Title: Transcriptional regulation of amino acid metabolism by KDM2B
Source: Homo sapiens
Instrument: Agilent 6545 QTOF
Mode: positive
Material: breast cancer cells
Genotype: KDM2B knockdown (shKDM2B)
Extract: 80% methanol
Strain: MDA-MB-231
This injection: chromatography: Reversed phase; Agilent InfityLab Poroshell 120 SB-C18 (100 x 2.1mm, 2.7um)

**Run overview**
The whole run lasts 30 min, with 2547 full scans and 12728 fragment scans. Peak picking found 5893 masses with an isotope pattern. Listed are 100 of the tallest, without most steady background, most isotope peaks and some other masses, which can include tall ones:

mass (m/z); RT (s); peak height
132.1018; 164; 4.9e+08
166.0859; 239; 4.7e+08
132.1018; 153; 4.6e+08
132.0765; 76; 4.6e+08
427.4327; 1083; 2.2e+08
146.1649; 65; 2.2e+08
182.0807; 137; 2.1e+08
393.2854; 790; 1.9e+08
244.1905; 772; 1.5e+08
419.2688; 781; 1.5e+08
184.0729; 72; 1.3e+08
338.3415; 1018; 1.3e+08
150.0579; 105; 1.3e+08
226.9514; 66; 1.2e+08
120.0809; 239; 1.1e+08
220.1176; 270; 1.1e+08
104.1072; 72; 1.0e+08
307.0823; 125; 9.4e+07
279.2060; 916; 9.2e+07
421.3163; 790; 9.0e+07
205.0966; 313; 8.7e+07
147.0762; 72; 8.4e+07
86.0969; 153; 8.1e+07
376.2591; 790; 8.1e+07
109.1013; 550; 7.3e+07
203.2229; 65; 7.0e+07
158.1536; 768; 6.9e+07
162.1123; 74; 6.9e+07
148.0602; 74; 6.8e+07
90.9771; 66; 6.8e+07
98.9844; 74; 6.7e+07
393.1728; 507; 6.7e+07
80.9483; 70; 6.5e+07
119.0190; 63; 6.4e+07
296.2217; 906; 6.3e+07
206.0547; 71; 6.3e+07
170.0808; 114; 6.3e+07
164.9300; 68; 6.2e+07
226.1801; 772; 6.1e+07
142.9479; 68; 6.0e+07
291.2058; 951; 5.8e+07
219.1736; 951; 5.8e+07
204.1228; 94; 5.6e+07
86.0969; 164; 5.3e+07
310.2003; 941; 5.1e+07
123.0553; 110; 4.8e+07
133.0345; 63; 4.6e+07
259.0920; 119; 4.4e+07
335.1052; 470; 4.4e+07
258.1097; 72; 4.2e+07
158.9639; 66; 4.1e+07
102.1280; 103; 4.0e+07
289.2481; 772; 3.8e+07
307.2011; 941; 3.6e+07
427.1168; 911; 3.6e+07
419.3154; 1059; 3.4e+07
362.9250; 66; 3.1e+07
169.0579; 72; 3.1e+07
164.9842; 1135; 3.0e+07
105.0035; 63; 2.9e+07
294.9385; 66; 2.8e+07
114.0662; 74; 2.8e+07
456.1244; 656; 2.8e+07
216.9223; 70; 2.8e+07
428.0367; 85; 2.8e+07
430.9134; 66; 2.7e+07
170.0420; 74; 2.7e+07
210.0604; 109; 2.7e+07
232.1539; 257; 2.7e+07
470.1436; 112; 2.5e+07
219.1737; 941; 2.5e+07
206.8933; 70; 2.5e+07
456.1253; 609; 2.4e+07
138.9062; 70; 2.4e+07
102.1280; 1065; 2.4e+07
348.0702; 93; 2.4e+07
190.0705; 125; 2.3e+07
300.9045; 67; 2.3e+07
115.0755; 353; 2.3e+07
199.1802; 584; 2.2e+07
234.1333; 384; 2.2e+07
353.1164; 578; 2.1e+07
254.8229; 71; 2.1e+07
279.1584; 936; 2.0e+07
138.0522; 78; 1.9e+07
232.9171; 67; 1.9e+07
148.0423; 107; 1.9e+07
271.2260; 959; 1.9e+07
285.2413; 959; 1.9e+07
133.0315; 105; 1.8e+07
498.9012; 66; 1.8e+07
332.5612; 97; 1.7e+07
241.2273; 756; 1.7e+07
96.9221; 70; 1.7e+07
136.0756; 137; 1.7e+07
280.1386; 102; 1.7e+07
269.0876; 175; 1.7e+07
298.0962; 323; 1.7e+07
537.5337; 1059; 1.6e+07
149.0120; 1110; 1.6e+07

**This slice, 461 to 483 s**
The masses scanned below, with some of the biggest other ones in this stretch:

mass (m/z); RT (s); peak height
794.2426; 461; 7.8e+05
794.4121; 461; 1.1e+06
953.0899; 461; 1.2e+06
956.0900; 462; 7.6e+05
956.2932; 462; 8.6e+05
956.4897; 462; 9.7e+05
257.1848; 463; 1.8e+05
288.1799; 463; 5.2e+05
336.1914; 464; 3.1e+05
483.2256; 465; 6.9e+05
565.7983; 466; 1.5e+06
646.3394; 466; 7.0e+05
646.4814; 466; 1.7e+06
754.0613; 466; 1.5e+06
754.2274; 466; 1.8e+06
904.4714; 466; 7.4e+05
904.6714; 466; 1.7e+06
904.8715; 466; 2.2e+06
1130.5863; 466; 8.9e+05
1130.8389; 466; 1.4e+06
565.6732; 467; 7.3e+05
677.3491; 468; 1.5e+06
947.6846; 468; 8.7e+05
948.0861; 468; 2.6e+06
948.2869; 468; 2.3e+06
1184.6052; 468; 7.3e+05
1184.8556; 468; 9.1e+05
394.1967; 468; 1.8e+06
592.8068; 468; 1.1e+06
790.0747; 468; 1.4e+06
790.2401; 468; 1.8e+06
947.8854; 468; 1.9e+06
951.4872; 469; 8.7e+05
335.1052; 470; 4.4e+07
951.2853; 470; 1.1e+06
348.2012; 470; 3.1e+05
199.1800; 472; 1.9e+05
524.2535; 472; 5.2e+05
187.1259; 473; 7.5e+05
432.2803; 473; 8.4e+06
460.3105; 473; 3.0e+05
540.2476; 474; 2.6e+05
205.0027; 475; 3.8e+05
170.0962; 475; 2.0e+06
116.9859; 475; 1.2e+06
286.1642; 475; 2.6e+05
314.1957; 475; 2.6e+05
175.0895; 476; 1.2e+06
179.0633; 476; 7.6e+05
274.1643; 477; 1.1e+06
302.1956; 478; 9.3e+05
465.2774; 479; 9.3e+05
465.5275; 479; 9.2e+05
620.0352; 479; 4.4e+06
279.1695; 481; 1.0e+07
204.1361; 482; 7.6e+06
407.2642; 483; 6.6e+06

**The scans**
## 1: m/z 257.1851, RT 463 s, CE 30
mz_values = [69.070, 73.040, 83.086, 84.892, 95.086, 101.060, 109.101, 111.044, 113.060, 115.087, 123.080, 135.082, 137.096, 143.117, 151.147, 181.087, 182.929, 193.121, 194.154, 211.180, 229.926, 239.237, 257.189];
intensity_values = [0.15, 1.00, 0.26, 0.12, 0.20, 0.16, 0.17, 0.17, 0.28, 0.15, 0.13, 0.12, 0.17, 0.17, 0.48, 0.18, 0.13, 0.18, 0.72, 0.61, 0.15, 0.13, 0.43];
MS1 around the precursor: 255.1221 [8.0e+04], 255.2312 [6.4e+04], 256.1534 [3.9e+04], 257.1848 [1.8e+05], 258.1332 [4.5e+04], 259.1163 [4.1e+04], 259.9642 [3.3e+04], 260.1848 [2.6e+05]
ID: C13H25N2O3+; most likely C13H24N2O3 as [M+H]+. No structure assigned. Confidence 0.81.
Fragment ions: 69.070 C5H9+ (loss of C8H16N2O3); 73.040 C2H5N2O+ (loss of C11H20O2); 83.086 C6H11+ (loss of C7H14N2O3); 95.086 C7H11+ (loss of C6H14N2O3); 101.060 C5H9O2+ (loss of C8H16N2O); 109.101 C8H13+ (loss of C5H12N2O3); 111.044 C6H7O2+ (loss of C7H18N2O); 113.060 C6H9O2+ (loss of C7H16N2O); 115.087 C5H11N2O+ (loss of C8H14O2); 123.080 C8H11O+ (loss of C5H14N2O2); 135.082 C9H11O+; 137.096 C9H13O+ (loss of C4H12N2O2); 143.117 C7H15N2O+ (loss of C6H10O2); 194.154 C12H20NO+ (loss of CH5NO2); 257.189 precursor

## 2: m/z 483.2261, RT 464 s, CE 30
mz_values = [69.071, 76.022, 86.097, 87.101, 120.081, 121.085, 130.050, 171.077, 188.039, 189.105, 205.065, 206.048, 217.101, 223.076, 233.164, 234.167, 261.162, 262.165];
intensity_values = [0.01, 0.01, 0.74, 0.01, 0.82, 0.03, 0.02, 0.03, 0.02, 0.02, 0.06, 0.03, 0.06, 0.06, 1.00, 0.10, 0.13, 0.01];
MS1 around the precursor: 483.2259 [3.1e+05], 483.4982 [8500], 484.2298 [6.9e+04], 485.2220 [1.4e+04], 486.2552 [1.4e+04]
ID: Composition C22H35N4O6S+; not identified further. Confidence 0.99.
Fragment ions: 86.097 C5H12N+; 120.081 C8H10N+; 217.101 C9H17N2O2S+

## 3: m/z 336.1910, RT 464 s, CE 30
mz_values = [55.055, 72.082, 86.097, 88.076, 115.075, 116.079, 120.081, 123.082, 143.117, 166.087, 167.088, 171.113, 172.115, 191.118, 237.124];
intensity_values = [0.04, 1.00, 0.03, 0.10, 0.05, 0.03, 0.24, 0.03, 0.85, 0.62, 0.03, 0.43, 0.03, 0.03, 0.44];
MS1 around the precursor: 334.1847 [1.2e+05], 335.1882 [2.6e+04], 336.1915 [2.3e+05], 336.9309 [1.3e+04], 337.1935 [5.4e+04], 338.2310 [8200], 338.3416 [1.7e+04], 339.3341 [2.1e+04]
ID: Tentatively Ala-Val-Phe, CC(N)C(=O)NC(C(=O)NC(Cc1ccccc1)C(=O)O)C(C)C or a related isomer (C17H25N3O4, [M+H]+). Confidence 0.53. Likely class: Polypeptides.
Structure candidates for C17H25N3O4 [M+H]+, most likely first: Ala-Val-Phe, CC(N)C(=O)NC(C(=O)NC(Cc1ccccc1)C(=O)O)C(C)C, p=25%; Val-Ala-Phe, CC(NC(=O)C(N)C(C)C)C(=O)NC(Cc1ccccc1)C(=O)O, p=7%; other, p=68%
Fragment ions: 72.082 C4H10N+; 88.076 C4H10NO+; 115.075 C6H11O2+; 120.081 C8H10N+; 143.117 C7H15N2O+ (loss of C10H11NO3); 166.087 C9H12NO2+ (loss of C8H14N2O2); 171.113 C8H15N2O2+ (loss of C9H11NO2); 237.124 C12H17N2O3+ (loss of C5H9NO)

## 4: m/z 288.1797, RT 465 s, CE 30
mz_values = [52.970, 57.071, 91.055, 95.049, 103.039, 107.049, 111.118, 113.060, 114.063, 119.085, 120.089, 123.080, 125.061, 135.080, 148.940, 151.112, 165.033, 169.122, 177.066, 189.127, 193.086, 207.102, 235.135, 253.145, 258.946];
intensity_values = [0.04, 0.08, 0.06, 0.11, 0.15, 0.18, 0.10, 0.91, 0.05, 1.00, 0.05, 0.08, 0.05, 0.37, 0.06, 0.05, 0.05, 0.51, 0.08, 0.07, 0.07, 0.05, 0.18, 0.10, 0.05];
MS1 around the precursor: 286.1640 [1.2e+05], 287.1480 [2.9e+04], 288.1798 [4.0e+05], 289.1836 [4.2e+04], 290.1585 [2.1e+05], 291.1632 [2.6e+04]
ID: C14H26NO5+; most likely C14H22O5 as [M+NH4]+. No structure assigned. Confidence 0.74.
Fragment ions: 57.071 C4H9+; 91.055 C7H7+; 95.049 C6H7O+ (loss of C8H19NO4); 103.039 C4H7O3+ (loss of C10H19NO2); 107.049 C7H7O+; 111.118 C8H15+ (loss of C6H11NO5); 113.060 C6H9O2+ (loss of C8H17NO3); 119.085 C9H11+; 123.080 C8H11O+ (loss of C6H15NO4); 125.061 C7H9O2+ (loss of C7H17NO3); 135.080 C9H11O+; 151.112 C10H15O+ (loss of C4H11NO4); 169.122 C10H17O2+ (loss of C4H9NO3); 193.086 C11H13O3+; 207.102 C12H15O3+; 253.145 C14H21O4+ (loss of H2O + NH3)

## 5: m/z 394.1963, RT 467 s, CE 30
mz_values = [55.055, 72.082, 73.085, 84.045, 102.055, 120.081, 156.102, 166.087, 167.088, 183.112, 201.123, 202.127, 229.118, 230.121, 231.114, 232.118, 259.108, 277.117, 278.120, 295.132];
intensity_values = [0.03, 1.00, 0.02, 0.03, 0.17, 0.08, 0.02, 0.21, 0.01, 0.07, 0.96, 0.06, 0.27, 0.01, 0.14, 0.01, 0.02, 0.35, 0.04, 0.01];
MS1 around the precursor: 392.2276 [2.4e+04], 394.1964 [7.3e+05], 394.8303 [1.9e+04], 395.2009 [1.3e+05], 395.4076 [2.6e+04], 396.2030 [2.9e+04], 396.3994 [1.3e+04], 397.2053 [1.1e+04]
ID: Tentatively Val-Glu-Phe, CC(C)C(N)C(=O)NC(CCC(=O)O)C(=O)NC(Cc1ccccc1)C(=O)O or a related isomer (C19H27N3O6, [M+H]+).

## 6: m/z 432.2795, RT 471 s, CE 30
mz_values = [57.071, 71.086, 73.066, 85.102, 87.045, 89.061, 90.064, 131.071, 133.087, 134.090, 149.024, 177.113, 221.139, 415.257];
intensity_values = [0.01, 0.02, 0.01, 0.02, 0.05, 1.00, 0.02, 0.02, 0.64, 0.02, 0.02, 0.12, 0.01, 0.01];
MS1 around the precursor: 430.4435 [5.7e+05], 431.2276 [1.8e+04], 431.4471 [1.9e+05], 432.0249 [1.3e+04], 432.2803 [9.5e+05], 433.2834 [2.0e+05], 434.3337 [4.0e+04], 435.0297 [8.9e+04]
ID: [M+NH4]+ of C18H38O10, probably Nonaethylene glycol, OCCOCCOCCOCCOCCOCCOCCOCCOCCO. Confidence 0.87.
Structure candidates for C18H38O10 [M+NH4]+, most likely first: Nonaethylene glycol, OCCOCCOCCOCCOCCOCCOCCOCCOCCO, p=87%; other, p=13%
Fragment ions: 87.045 C4H7O2+; 89.061 C4H9O2+; 133.087 C6H13O3+; 177.113 C8H17O4+

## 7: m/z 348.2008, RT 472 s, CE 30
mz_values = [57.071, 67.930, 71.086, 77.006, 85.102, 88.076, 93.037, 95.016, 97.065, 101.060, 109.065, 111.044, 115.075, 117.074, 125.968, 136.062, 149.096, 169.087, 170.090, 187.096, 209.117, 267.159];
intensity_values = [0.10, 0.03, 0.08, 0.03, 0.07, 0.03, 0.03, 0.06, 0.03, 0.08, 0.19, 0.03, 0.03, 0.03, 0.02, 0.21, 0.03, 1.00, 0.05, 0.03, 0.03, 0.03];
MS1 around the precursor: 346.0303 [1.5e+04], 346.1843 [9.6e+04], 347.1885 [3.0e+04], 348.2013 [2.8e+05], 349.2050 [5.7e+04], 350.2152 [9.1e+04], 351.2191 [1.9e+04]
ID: Best ion formula, uncertain: C16H30NO7+. Confidence 0.55.
Fragment ions: 57.071 C4H9+; 71.086 C5H11+; 85.102 C6H13+; 101.060 C5H9O2+; 109.065 C7H9O+; 169.087 C9H13O3+ (loss of C7H17NO4)

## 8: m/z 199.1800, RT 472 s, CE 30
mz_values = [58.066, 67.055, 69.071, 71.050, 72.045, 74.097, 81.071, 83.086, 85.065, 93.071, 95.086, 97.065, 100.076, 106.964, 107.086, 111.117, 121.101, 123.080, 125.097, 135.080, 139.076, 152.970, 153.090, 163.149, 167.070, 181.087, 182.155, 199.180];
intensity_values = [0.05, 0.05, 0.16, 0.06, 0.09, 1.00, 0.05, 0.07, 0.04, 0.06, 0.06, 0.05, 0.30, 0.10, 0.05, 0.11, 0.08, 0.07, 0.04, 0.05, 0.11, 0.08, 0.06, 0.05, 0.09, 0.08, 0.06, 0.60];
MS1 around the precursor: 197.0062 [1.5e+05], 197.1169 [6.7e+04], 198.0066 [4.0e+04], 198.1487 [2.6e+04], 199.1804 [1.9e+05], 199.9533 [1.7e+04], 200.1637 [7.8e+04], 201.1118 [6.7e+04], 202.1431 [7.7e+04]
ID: C11H23N2O+; most likely C11H22N2O as [M+H]+. No structure assigned. Confidence 0.92. Likely class: Organic carbonic acids and derivatives.
Structure candidates for C11H22N2O [M+H]+, most likely first: 3-cyclohexyl-1,1-diethylurea, CCN(CC)C(=O)NC1CCCCC1, p=16%; other, p=84%
Fragment ions: 58.066 C3H8N+ (loss of C8H15NO); 67.055 C5H7+ (loss of C6H16N2O); 69.071 C5H9+ (loss of C6H14N2O); 71.050 C4H7O+ (loss of C7H16N2); 72.045 C3H6NO+ (loss of C8H17N); 74.097 C4H12N+ (loss of C7H11NO); 81.071 C6H9+ (loss of C5H14N2O); 83.086 C6H11+ (loss of C5H12N2O); 85.065 C5H9O+ (loss of C6H14N2); 93.071 C7H9+; 95.086 C7H11+ (loss of C4H12N2O); 97.065 C6H9O+ (loss of C5H14N2); 100.076 C5H10NO+ (loss of C6H13N); 107.086 C8H11+; 111.117 C8H15+ (loss of C3H8N2O); 121.101 C9H13+; 125.097 C8H13O+ (loss of C3H10N2); 182.155 C11H20NO+ (loss of NH3); 199.180 precursor

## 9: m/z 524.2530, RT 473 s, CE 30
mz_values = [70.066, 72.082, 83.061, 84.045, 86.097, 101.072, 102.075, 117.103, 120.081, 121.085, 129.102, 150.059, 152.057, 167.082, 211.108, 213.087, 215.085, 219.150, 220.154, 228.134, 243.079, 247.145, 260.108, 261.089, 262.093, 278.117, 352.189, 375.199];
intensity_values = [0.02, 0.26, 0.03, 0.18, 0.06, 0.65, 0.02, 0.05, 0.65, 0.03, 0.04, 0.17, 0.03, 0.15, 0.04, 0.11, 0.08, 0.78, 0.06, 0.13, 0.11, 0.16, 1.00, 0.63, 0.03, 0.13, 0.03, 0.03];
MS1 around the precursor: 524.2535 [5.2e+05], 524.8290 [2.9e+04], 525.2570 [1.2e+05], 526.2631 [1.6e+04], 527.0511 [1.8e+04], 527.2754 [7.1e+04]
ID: Best ion formula, uncertain: C24H38N5O6S+. Confidence 0.89.
Fragment ions: 72.082 C4H10N+; 84.045 C4H6NO+; 86.097 C5H12N+; 101.072 C4H9N2O+; 117.103 C5H13N2O+; 120.081 C8H10N+; 129.102 C6H13N2O+; 150.059 C5H12NO2S+; 167.082 C8H11N2O2+; 213.087 C9H13N2O4+; 219.150 C13H19N2O+; 247.145 C14H19N2O2+; 261.089 C13H13N2O4+

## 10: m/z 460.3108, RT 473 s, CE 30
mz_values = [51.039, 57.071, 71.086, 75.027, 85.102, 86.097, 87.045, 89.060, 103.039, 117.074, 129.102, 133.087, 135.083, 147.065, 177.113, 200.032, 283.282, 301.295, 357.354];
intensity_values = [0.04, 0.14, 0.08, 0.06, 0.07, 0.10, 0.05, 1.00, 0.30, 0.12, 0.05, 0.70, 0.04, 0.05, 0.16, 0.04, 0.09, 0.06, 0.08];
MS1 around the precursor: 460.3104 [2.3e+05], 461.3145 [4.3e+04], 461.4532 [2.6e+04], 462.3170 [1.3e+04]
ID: Best ion formula, uncertain: C20H46NO10+. Confidence 0.52.
Structure candidates for C20H42O10 [M+NH4]+, most likely first: OCCOCCOCCOCCOCCCCOCCOCCOCCOCCO, p=24%; other, p=76%
Fragment ions: 57.071 C4H9+; 71.086 C5H11+; 85.102 C6H13+; 87.045 C4H7O2+; 89.060 C4H9O2+; 103.039 C4H7O3+; 133.087 C6H13O3+; 147.065 C6H11O4+; 177.113 C8H17O4+

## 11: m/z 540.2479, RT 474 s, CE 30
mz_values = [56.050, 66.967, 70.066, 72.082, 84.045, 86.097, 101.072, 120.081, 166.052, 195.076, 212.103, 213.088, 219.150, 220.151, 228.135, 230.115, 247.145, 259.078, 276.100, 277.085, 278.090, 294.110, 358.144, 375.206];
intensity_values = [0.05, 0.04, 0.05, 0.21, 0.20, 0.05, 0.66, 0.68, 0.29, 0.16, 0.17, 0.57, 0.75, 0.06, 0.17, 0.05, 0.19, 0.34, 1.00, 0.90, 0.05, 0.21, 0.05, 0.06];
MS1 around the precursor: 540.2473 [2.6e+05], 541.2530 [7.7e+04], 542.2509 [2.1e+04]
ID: C24H38N5O7S+; most likely C24H37N5O7S as [M+H]+. No structure assigned. Confidence 0.81.
Structure candidates for C24H37N5O7S [M+H]+, most likely first: CC(C)C(NC(=O)C(N)Cc1ccccc1)C(=O)NC(CCC(N)=O)C(=O)NC(CCS(C)=O)C(=O)O (in silico), p=19%; other, p=81%
Fragment ions: 56.050 C3H6N+; 70.066 C4H8N+; 72.082 C4H10N+; 84.045 C4H6NO+; 86.097 C5H12N+; 101.072 C4H9N2O+; 120.081 C8H10N+; 195.076 C7H9N5O2+•; 212.103 C9H14N3O3+; 213.088 C9H13N2O4+; 219.150 C13H19N2O+; 228.135 C10H18N3O3+; 230.115 C9H16N3O4+; 247.145 C14H19N2O2+; 259.078 C13H13N3OS+•; 276.100 C15H16O5+•; 294.110 C13H16N3O5+; 358.144 C15H24N3O5S+ (loss of C9H14N2O2)

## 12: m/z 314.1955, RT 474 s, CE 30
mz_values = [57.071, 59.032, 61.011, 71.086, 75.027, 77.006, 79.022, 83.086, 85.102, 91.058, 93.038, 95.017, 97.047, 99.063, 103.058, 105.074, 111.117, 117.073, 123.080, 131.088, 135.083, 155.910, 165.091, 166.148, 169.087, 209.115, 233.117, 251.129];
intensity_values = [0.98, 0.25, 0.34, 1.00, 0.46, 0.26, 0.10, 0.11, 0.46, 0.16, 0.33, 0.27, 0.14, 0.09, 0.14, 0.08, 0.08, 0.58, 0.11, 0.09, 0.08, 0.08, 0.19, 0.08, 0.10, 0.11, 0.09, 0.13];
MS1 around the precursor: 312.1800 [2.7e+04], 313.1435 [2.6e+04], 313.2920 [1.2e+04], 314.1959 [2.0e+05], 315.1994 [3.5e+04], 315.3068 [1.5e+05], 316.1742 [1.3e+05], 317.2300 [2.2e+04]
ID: Best ion formula, uncertain: C16H28NO5+. This scan alone may not settle the call. Much of the strong signal is not assigned to this ion.

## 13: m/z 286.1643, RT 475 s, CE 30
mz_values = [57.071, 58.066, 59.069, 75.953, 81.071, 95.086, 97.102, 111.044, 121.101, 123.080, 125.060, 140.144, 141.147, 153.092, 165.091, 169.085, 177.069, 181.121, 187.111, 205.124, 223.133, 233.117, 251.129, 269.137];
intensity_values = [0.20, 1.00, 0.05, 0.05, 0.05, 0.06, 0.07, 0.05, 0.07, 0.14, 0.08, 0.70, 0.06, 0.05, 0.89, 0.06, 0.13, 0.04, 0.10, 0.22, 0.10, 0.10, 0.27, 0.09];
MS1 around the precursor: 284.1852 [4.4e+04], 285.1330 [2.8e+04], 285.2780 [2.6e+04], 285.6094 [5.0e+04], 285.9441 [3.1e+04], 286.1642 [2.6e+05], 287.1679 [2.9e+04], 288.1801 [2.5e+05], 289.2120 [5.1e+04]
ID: Best ion formula, uncertain: C14H24NO5+. Confidence 0.51.
Fragment ions: 57.071 C4H9+; 58.066 C3H8N+; 81.071 C6H9+; 95.086 C7H11+ (loss of C7H13NO5); 97.102 C7H13+ (loss of C7H11NO5); 111.044 C6H7O2+ (loss of C8H17NO3); 121.101 C9H13+ (loss of C5H11NO5); 123.080 C8H11O+ (loss of C6H13NO4); 125.060 C7H9O2+ (loss of C7H15NO3); 140.144 C9H18N+ (loss of C5H6O5); 153.092 C9H13O2+ (loss of C5H11NO3); 165.091 C10H13O2+ (loss of C4H11NO3); 205.124 C13H17O2+; 223.133 C13H19O3+ (loss of CH5NO2); 251.129 C14H19O4+ (loss of H2O + NH3)

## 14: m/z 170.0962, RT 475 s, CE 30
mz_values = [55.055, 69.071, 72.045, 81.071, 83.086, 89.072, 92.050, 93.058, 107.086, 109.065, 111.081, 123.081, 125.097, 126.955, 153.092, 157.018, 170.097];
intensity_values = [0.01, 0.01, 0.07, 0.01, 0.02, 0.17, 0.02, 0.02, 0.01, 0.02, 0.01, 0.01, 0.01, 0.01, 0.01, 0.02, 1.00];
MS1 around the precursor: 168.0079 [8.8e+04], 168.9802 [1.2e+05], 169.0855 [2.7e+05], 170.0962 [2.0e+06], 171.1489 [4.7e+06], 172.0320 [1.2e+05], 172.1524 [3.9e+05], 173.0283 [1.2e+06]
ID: Composition C12H12N+; not identified further.

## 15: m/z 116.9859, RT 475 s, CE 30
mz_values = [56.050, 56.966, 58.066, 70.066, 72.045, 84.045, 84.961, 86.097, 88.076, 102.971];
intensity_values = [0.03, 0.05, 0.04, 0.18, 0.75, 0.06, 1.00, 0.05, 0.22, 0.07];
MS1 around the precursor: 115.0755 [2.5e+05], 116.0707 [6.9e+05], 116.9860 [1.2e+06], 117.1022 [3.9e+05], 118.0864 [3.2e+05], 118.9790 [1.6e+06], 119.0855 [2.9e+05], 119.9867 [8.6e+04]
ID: Mass differences fit CH4O to 84.961.

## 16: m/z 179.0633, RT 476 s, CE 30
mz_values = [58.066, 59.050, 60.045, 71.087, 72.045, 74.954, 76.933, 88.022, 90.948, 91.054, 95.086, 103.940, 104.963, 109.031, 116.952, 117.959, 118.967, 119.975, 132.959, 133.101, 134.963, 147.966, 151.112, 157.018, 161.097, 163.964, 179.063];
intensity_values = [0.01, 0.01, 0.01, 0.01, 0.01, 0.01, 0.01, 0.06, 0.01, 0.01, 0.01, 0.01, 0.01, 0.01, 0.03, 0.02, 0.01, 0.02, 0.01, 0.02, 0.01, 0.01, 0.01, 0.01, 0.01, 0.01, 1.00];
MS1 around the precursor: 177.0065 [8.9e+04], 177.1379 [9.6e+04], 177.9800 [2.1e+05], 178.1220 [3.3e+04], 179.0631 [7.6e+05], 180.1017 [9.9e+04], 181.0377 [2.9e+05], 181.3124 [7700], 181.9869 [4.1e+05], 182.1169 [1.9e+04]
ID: Likely inorganic or metal-containing ion. This scan alone may not settle the call. Confidence 0.78.

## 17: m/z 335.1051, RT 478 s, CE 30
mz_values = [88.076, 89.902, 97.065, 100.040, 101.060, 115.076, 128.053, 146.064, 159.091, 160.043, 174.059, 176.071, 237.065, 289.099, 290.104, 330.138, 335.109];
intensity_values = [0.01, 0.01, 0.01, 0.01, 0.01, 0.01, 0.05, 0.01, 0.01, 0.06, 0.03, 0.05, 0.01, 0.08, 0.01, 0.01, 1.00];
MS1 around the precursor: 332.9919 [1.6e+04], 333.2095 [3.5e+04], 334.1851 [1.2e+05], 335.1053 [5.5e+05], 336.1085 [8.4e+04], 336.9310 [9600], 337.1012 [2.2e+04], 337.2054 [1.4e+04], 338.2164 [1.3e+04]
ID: Level 2: Penicillin G | C16H18N2O4S | [M+H]+ | CC1(C)SC2C(NC(=O)Cc3ccccc3)C(=O)N2C1C(=O)O.
Fragment ions: 100.040 C4H6NO2+; 128.053 C6H10NS+; 146.064 C6H12NOS+ (loss of C10H7NO3); 160.043 C6H10NO2S+ (loss of C10H9NO2); 174.059 C7H12NO2S+ (loss of C9H7NO2); 176.071 C10H10NO2+ (loss of C6H9NO2S); 335.109 precursor

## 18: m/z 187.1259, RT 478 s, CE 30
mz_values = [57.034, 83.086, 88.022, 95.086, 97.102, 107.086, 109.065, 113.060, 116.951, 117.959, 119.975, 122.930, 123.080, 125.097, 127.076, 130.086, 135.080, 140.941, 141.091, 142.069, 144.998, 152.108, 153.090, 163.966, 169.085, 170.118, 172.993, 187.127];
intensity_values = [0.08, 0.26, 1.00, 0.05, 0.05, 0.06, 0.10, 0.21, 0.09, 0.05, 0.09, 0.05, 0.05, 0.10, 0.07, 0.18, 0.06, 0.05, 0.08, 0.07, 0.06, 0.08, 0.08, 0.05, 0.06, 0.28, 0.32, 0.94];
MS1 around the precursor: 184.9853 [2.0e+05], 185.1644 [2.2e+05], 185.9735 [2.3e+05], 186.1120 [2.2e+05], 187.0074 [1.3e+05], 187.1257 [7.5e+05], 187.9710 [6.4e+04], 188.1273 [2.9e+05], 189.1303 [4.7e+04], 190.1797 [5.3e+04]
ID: Small ions: 83.086 C6H11+.

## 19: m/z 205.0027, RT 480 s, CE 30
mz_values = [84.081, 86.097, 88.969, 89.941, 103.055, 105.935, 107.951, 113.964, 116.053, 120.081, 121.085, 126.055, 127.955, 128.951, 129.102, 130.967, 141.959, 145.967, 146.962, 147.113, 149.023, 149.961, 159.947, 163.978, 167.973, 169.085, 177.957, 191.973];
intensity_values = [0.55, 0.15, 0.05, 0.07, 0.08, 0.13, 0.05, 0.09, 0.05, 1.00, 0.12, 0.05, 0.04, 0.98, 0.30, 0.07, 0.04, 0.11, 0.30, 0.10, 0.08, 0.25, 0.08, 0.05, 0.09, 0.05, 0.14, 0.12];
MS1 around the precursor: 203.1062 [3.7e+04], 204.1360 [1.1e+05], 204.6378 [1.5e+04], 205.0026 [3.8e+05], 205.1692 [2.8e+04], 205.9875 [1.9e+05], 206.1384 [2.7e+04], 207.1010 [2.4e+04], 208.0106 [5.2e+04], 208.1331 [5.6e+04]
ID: Reads as iron adduct ion (FeC5H11NO4+). Confidence 0.96.

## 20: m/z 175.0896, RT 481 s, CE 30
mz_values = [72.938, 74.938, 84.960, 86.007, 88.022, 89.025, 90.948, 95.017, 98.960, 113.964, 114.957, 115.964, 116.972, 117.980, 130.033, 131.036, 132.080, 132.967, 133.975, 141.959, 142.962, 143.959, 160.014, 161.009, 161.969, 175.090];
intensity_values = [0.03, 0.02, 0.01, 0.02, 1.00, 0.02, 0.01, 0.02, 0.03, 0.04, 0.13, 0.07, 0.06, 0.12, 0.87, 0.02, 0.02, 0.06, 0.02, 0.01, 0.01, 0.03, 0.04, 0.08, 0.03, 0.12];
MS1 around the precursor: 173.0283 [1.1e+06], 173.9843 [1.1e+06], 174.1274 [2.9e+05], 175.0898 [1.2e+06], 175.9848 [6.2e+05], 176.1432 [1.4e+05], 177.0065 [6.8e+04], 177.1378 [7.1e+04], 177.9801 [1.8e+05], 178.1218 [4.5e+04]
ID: C7H15N2OS+; most likely C7H14N2OS as [M+H]+. No structure assigned. Confidence 0.89.
Structure candidates for C7H14N2OS [M+H]+, most likely first: N,N-dimethylmorpholine-4-carbothioamide, CN(C)C(=S)N1CCOCC1, p=37%; other, p=63%
Fragment ions: 88.022 C3H6NS+ (loss of C4H9NO); 130.033 C5H8NOS+ (loss of C2H7N); 175.090 precursor

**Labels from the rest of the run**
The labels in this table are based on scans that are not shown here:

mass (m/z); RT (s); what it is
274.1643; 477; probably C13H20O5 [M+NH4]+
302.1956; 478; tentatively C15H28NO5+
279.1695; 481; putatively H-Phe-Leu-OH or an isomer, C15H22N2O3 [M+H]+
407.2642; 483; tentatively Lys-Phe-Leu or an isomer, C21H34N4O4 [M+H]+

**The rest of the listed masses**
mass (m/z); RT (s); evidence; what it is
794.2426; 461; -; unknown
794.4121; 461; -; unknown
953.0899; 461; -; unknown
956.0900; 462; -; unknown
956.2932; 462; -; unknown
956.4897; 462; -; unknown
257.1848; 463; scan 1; probably C13H24N2O3 [M+H]+
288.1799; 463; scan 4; probably C14H22O5 [M+NH4]+
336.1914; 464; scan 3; tentatively Ala-Val-Phe or an isomer, C17H25N3O4 [M+H]+
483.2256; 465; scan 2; C22H35N4O6S+
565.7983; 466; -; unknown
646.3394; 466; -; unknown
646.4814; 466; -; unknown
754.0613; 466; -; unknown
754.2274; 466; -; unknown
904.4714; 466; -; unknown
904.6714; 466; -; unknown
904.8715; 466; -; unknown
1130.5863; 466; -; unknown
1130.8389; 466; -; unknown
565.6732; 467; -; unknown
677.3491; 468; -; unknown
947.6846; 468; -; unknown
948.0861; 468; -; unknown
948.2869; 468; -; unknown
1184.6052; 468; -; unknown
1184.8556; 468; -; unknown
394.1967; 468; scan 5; tentatively Val-Glu-Phe or an isomer, C19H27N3O6 [M+H]+
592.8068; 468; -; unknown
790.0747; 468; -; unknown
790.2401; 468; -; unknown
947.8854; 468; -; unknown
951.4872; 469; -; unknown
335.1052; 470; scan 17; putatively Penicillin G, C16H18N2O4S [M+H]+
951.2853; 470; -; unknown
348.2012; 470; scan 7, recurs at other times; tentatively C16H30NO7+ (perhaps background, or a peak's tail)
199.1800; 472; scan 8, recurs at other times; probably C11H22N2O [M+H]+ (perhaps background, or a peak's tail)
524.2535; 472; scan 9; tentatively C24H38N5O6S+
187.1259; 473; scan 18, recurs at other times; unknown (perhaps background, or a peak's tail)
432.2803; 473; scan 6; likely Nonaethylene glycol, C18H38O10 [M+NH4]+, usually a lab contaminant
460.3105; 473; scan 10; tentatively C20H46NO10+
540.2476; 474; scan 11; probably C24H37N5O7S [M+H]+
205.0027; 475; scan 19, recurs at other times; probably an iron adduct ion (perhaps background, or a peak's tail)
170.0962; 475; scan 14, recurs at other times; probably C12H12N+ (perhaps background, or a peak's tail)
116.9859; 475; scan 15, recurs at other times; unknown (perhaps background, or a peak's tail)
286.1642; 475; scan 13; tentatively C14H24NO5+
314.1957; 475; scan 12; tentatively C16H28NO5+ (the spectrum may be mixed)
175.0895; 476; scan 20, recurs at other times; probably C7H14N2OS [M+H]+ (perhaps background, or a peak's tail)
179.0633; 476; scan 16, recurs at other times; probably an inorganic or metal-containing ion (perhaps background, or a peak's tail)
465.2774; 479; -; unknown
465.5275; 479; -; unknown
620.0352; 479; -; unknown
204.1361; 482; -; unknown